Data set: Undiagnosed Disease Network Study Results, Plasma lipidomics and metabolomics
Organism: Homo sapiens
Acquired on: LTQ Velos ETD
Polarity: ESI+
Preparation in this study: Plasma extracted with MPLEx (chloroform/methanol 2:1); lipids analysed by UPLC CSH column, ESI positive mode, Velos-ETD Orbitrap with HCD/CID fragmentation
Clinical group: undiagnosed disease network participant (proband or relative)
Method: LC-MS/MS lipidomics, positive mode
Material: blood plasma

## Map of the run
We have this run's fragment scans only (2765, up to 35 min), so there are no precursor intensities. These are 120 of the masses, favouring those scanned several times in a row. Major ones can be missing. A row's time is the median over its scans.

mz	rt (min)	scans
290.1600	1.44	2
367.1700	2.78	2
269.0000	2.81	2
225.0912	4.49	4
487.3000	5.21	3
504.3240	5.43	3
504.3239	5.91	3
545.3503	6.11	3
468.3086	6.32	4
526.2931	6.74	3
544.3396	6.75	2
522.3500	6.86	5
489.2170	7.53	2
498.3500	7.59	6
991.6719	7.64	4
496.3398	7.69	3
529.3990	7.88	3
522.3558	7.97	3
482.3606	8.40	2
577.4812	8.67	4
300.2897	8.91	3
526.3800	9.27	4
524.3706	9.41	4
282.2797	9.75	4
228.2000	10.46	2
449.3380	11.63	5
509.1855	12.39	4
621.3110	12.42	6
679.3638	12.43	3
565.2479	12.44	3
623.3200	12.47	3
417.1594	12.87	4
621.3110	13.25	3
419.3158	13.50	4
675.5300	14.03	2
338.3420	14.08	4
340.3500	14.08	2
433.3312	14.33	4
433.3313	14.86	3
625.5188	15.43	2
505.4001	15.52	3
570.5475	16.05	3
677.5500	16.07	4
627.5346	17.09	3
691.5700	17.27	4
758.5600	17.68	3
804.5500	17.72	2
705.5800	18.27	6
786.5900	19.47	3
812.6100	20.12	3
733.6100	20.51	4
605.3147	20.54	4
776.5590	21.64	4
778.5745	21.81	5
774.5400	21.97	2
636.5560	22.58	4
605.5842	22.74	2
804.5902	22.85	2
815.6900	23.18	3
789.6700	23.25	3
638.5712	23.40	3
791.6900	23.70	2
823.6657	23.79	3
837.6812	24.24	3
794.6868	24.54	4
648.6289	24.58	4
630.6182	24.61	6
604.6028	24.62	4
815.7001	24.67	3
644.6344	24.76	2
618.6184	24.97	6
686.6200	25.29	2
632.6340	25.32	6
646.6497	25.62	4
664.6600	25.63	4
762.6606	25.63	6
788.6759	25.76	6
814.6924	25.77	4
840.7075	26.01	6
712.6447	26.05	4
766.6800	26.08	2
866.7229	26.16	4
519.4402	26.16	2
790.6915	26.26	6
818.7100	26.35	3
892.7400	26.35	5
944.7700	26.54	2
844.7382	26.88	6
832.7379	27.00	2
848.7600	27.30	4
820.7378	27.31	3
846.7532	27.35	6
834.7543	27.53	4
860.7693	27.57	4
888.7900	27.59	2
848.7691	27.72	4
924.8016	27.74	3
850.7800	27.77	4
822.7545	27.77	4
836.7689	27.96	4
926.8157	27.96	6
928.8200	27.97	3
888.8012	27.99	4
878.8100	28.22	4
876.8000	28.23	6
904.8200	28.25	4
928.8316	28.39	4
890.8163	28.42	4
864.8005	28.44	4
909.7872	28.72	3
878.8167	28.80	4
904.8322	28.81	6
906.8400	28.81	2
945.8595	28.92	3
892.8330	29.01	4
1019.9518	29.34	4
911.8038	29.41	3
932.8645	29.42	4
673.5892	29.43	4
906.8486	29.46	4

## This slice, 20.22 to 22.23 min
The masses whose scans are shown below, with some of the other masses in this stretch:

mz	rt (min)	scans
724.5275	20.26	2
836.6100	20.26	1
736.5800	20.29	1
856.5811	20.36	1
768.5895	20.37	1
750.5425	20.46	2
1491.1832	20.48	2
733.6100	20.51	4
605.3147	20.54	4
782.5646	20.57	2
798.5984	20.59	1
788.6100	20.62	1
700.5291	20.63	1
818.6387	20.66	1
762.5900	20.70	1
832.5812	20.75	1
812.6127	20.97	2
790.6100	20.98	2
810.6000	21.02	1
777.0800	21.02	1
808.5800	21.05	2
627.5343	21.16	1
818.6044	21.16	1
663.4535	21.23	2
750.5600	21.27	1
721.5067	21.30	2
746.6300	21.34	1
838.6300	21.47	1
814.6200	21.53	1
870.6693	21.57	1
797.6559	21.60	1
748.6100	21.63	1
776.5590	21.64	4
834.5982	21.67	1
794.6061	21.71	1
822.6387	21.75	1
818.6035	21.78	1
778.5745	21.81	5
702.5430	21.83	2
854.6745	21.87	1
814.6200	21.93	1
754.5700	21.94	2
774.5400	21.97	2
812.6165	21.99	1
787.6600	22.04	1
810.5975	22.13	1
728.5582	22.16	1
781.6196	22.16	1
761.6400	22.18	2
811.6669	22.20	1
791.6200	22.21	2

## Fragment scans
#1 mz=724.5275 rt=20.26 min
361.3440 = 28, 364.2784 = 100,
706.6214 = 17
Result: Tentative composition C41H75NO7P+. This scan alone may not settle the call.

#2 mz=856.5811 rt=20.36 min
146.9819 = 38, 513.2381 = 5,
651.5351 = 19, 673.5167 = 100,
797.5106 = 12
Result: Mass differences fit C3H9N to 797.5106. Peaks explained: 797.5106 C45H75NaO8P+, 513.2381 C27H39NaO6P+, 146.9819 C2H5NaO4P+. Tentatively the lipid PC 40:6 (C48H84NO8P, [M+Na]+). (p = 0.61)

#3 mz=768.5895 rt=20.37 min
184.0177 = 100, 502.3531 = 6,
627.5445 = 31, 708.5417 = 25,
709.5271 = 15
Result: Tentative composition C44H83NO7P+. Much of the strong signal is not assigned to this ion.

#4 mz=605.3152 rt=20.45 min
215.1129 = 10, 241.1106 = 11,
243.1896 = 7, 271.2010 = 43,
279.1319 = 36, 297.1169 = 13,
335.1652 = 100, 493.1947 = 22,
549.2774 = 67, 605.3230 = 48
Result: Ion formula C33H51O6P2+; adduct and structure open. This scan alone may not settle the call.

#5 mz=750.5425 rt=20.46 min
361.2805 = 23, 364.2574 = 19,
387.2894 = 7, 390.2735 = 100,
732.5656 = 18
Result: Ion formula C43H77NO7P+; adduct and structure open. This scan alone may not settle the call.

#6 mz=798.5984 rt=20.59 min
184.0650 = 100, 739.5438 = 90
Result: Tentative composition C45H85NO8P+. This scan alone may not settle the call. (p = 0.73)

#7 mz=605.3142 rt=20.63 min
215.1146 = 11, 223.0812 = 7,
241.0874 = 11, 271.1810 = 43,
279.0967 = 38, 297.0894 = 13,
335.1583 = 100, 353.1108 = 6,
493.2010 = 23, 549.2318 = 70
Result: Ion formula C33H51O6P2+; adduct and structure open. This scan alone may not settle the call.

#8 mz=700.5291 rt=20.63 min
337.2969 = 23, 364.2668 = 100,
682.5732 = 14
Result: Ion formula C39H75NO7P+; adduct and structure open. This scan alone may not settle the call.

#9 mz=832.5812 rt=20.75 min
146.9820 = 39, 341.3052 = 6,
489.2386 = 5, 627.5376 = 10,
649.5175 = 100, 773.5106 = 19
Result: Mass differences fit C3H9N to 773.5106. Tentatively the lipid PC 38:4 (C46H84NO8P, [M+Na]+). (p = 0.50)

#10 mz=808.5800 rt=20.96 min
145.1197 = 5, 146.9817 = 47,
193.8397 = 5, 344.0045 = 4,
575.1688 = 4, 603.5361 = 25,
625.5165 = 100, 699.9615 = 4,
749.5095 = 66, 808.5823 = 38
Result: Mass differences fit C3H9N to 749.5095. Tentative composition C44H84NNaO8P+. (p = 0.64) Likely class: Glycerophospholipids.

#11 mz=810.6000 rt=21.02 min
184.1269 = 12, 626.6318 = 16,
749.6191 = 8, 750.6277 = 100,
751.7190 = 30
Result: Tentative composition C46H85NO8P+. This scan alone may not settle the call.

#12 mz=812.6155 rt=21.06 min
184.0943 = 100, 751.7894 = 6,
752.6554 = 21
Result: Tentative composition C46H87NO8P+.

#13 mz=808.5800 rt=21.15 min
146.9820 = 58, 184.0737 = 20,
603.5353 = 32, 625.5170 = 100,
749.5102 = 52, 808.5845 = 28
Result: Peaks explained: 749.5102 C41H75NaO8P+, 146.9820 C2H5NaO4P+. Tentative composition C44H84NNaO8P+. (p = 0.64) Likely class: Glycerophospholipids.

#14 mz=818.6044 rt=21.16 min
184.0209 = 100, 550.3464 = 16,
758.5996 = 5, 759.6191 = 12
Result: Tentative composition C48H85NO7P+. This scan alone may not settle the call. Much of the strong signal is not assigned to this ion.

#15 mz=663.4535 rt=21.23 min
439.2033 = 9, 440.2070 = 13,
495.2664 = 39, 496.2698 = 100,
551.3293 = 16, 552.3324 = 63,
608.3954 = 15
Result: Fragments: 551.3293 C34H48O4P+, 495.2664 C30H40O4P+, 439.2033 C26H32O4P+. Likely Tris(2,4-di-tert-butylphenyl)phosphate, CC(C)(C)c1ccc(OP(=O)(Oc2ccc(C(C)(C)C)cc2C(C)(C)C)Oc2ccc(C(C)(C)C)cc2C(C)(C)C)c(C(C)(C)C)c1 (C42H63O4P, [M+H]+).

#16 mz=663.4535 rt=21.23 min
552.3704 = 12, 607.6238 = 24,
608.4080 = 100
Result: Ion formula C42H64O4P+; adduct and structure open. This scan alone may not settle the call. Much of the strong signal is not assigned to this ion.

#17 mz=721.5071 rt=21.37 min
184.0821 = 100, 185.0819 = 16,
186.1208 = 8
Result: Tentative composition C38H73O12+. This scan alone may not settle the call. Much of the strong signal is not assigned to this ion.

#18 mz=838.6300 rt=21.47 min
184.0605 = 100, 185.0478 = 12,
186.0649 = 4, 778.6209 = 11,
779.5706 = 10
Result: Tentatively the lipid PC 40:4 (C48H88NO8P, [M+H]+). This scan alone may not settle the call. (p = 0.61)

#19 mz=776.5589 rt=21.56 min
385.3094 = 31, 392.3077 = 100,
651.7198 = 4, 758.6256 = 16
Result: Ion formula C45H79NO7P+; adduct and structure open. (p = 0.91) Likely class: Glycerophospholipids. This scan alone may not settle the call.

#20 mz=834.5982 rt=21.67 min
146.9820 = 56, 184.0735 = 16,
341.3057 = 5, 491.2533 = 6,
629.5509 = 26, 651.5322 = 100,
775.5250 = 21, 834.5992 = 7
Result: Mass differences fit C3H9N to 775.5250. Fragments: 775.5250 C43H77NaO8P+, 146.9820 C2H5NaO4P+. Tentative composition C46H86NNaO8P+. (p = 0.59) Likely class: Glycerophospholipids.

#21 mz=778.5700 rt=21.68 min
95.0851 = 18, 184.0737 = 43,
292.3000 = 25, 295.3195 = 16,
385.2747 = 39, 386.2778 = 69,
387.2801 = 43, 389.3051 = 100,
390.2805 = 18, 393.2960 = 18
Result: Tentative composition C45H81NO7P+. This scan alone may not settle the call. (p = 0.82)

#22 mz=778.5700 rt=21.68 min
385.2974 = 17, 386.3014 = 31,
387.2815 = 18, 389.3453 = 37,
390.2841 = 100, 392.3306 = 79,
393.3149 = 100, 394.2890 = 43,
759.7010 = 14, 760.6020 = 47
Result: Tentative composition C45H81NO7P+. This scan alone may not settle the call.

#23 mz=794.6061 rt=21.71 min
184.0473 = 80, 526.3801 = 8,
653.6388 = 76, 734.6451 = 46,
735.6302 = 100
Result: Tentative composition C46H85NO7P+. This scan alone may not settle the call.

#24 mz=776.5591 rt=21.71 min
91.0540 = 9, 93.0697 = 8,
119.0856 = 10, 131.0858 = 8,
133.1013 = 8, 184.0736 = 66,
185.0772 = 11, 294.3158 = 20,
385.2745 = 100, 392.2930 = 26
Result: Ion formula C45H79NO7P+; adduct and structure open. (p = 1.00) Likely class: Glycerophospholipids.

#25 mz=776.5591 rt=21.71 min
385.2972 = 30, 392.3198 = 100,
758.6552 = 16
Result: Tentatively the lipid PE 40:5 (C45H80NO8P, [M+H-H2O]+). (p = 0.61)

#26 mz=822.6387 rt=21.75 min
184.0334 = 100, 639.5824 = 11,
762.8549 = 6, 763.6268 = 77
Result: Tentative composition C48H89NO7P+. This scan alone may not settle the call. Much of the strong signal is not assigned to this ion.

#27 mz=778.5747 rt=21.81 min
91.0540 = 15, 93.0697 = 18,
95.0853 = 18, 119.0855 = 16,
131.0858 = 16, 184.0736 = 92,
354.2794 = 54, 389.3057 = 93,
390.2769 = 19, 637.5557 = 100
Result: Ion formula C45H81NO7P+; adduct and structure open. (p = 1.00)

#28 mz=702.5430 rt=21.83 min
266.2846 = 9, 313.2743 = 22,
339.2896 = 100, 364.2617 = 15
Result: C39H77NO7P+; most likely C39H76NO7P as [M+H]+. No structure assigned. (p = 0.99) Likely class: Glycerophospholipids.

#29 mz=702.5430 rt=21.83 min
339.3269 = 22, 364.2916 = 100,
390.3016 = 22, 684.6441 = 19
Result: Tentative composition C39H77NO7P+. This scan alone may not settle the call.

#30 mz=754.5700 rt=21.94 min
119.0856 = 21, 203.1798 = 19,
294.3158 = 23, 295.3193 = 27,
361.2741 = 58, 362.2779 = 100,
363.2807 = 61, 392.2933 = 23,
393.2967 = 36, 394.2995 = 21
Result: By mass alone: 119.0856 C9H11+. No formula scored well. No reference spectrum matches.

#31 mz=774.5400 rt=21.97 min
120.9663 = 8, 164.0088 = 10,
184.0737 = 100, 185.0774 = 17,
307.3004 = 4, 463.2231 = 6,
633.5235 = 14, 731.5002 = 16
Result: Mass differences fit C2H8NO4P to 633.5235. Tentative composition C45H77NO7P+. This scan alone may not settle the call. (p = 0.64)

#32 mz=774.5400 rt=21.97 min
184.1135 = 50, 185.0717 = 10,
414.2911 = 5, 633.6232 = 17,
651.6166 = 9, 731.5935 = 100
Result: Tentative composition C43H78NNaO7P+. This scan alone may not settle the call. Much of the strong signal is not assigned to this ion.

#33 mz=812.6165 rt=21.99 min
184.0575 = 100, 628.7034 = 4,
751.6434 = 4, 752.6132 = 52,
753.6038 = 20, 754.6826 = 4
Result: Tentative composition C46H87NO8P+.

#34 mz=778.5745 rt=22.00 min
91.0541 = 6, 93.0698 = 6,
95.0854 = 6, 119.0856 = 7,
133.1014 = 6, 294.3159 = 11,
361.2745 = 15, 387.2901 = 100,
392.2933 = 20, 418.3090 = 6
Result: Fragment formulas: 392.2933 C20H43NO4P+, 387.2901 C25H39O3+, 361.2745 C23H37O3+, 294.3159 C20H40N+. Ion formula C45H81NO7P+; adduct and structure open. (p = 1.00) Likely class: Glycerophospholipids.

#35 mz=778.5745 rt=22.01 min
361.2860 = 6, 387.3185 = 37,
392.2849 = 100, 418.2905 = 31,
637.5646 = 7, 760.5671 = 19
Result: Mass differences fit H2O to 760.5671. Ion formula C45H81NO7P+; adduct and structure open. (p = 0.92) Likely class: Glycerophospholipids. This scan alone may not settle the call.

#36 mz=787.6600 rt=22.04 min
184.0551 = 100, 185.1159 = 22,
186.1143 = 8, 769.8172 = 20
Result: Tentative composition C45H90N2O6P+. The selected precursor is its M+2 isotope peak.

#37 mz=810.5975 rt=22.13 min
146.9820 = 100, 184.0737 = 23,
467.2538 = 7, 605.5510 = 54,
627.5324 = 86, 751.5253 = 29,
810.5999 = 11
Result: Mass differences fit C3H9N to 751.5253. Tentative composition C44H86NNaO8P+. This scan alone may not settle the call. (p = 0.89)

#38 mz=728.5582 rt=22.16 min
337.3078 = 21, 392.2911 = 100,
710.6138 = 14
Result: Ion formula C41H79NO7P+; adduct and structure open. (p = 0.93) Likely class: Glycerophospholipids.

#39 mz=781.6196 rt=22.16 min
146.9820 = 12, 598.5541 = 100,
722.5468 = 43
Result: Fragment formulas: 722.5468 C40H78NNaO6P+, 146.9820 C2H5NaO4P+. C43H87N2NaO6P+; most likely C43H87N2O6P as [M+Na]+. No structure assigned. (p = 0.95)

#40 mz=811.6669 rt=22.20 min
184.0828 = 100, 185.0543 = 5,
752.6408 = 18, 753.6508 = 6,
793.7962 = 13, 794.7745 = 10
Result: Tentative composition C47H92N2O6P+. This scan alone may not settle the call.

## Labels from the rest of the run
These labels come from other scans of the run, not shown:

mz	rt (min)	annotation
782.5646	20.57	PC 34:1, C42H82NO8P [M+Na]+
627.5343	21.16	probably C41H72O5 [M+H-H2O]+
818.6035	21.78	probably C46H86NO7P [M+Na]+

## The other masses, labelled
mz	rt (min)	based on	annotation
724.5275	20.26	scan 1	tentatively C41H75NO7P+
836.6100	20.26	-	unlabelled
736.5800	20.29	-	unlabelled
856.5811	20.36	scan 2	tentatively PC 40:6, C48H84NO8P [M+Na]+
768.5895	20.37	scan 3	tentatively C44H83NO7P+ (the spectrum may be mixed)
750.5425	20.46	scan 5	probably C43H77NO7P+
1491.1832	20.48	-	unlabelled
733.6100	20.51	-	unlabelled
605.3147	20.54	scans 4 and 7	probably C33H51O6P2+
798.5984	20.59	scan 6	tentatively C45H85NO8P+
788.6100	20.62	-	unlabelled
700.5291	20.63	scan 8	probably C39H75NO7P+
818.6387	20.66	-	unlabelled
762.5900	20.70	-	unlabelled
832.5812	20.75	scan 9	tentatively PC 38:4, C46H84NO8P [M+Na]+
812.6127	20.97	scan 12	tentatively C46H87NO8P+
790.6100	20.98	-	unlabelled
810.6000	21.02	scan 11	tentatively C46H85NO8P+
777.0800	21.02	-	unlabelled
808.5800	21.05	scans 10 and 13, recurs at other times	tentatively C44H84NNaO8P+ (perhaps background, or a peak's tail)
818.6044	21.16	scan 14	tentatively C48H85NO7P+ (the spectrum may be mixed)
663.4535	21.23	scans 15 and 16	likely Tris(2,4-di-tert-butylphenyl)phosphate, C42H63O4P [M+H]+, usually a lab contaminant
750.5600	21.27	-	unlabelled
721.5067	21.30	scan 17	tentatively C38H73O12+ (the spectrum may be mixed)
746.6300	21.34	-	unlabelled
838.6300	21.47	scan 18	tentatively PC 40:4, C48H88NO8P [M+H]+
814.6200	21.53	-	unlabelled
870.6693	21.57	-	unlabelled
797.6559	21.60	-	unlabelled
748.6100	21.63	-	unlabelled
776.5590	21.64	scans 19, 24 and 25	tentatively PE 40:5, C45H80NO8P [M+H-H2O]+
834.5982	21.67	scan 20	tentatively C46H86NNaO8P+
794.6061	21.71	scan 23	tentatively C46H85NO7P+
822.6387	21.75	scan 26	tentatively C48H89NO7P+ (the spectrum may be mixed)
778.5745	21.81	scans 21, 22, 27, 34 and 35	tentatively C45H81NO7P+
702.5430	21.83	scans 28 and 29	probably C39H76NO7P [M+H]+
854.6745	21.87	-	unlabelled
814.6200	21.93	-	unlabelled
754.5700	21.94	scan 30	unlabelled
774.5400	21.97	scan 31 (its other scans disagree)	tentatively C45H77NO7P+
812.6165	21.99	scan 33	tentatively C46H87NO8P+
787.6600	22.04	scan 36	perhaps an isotope peak of C45H90N2O6P+
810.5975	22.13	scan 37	tentatively C44H86NNaO8P+
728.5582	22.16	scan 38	C41H79NO7P+
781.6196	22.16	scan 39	probably C43H87N2O6P [M+Na]+
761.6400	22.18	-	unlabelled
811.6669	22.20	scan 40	tentatively C47H92N2O6P+
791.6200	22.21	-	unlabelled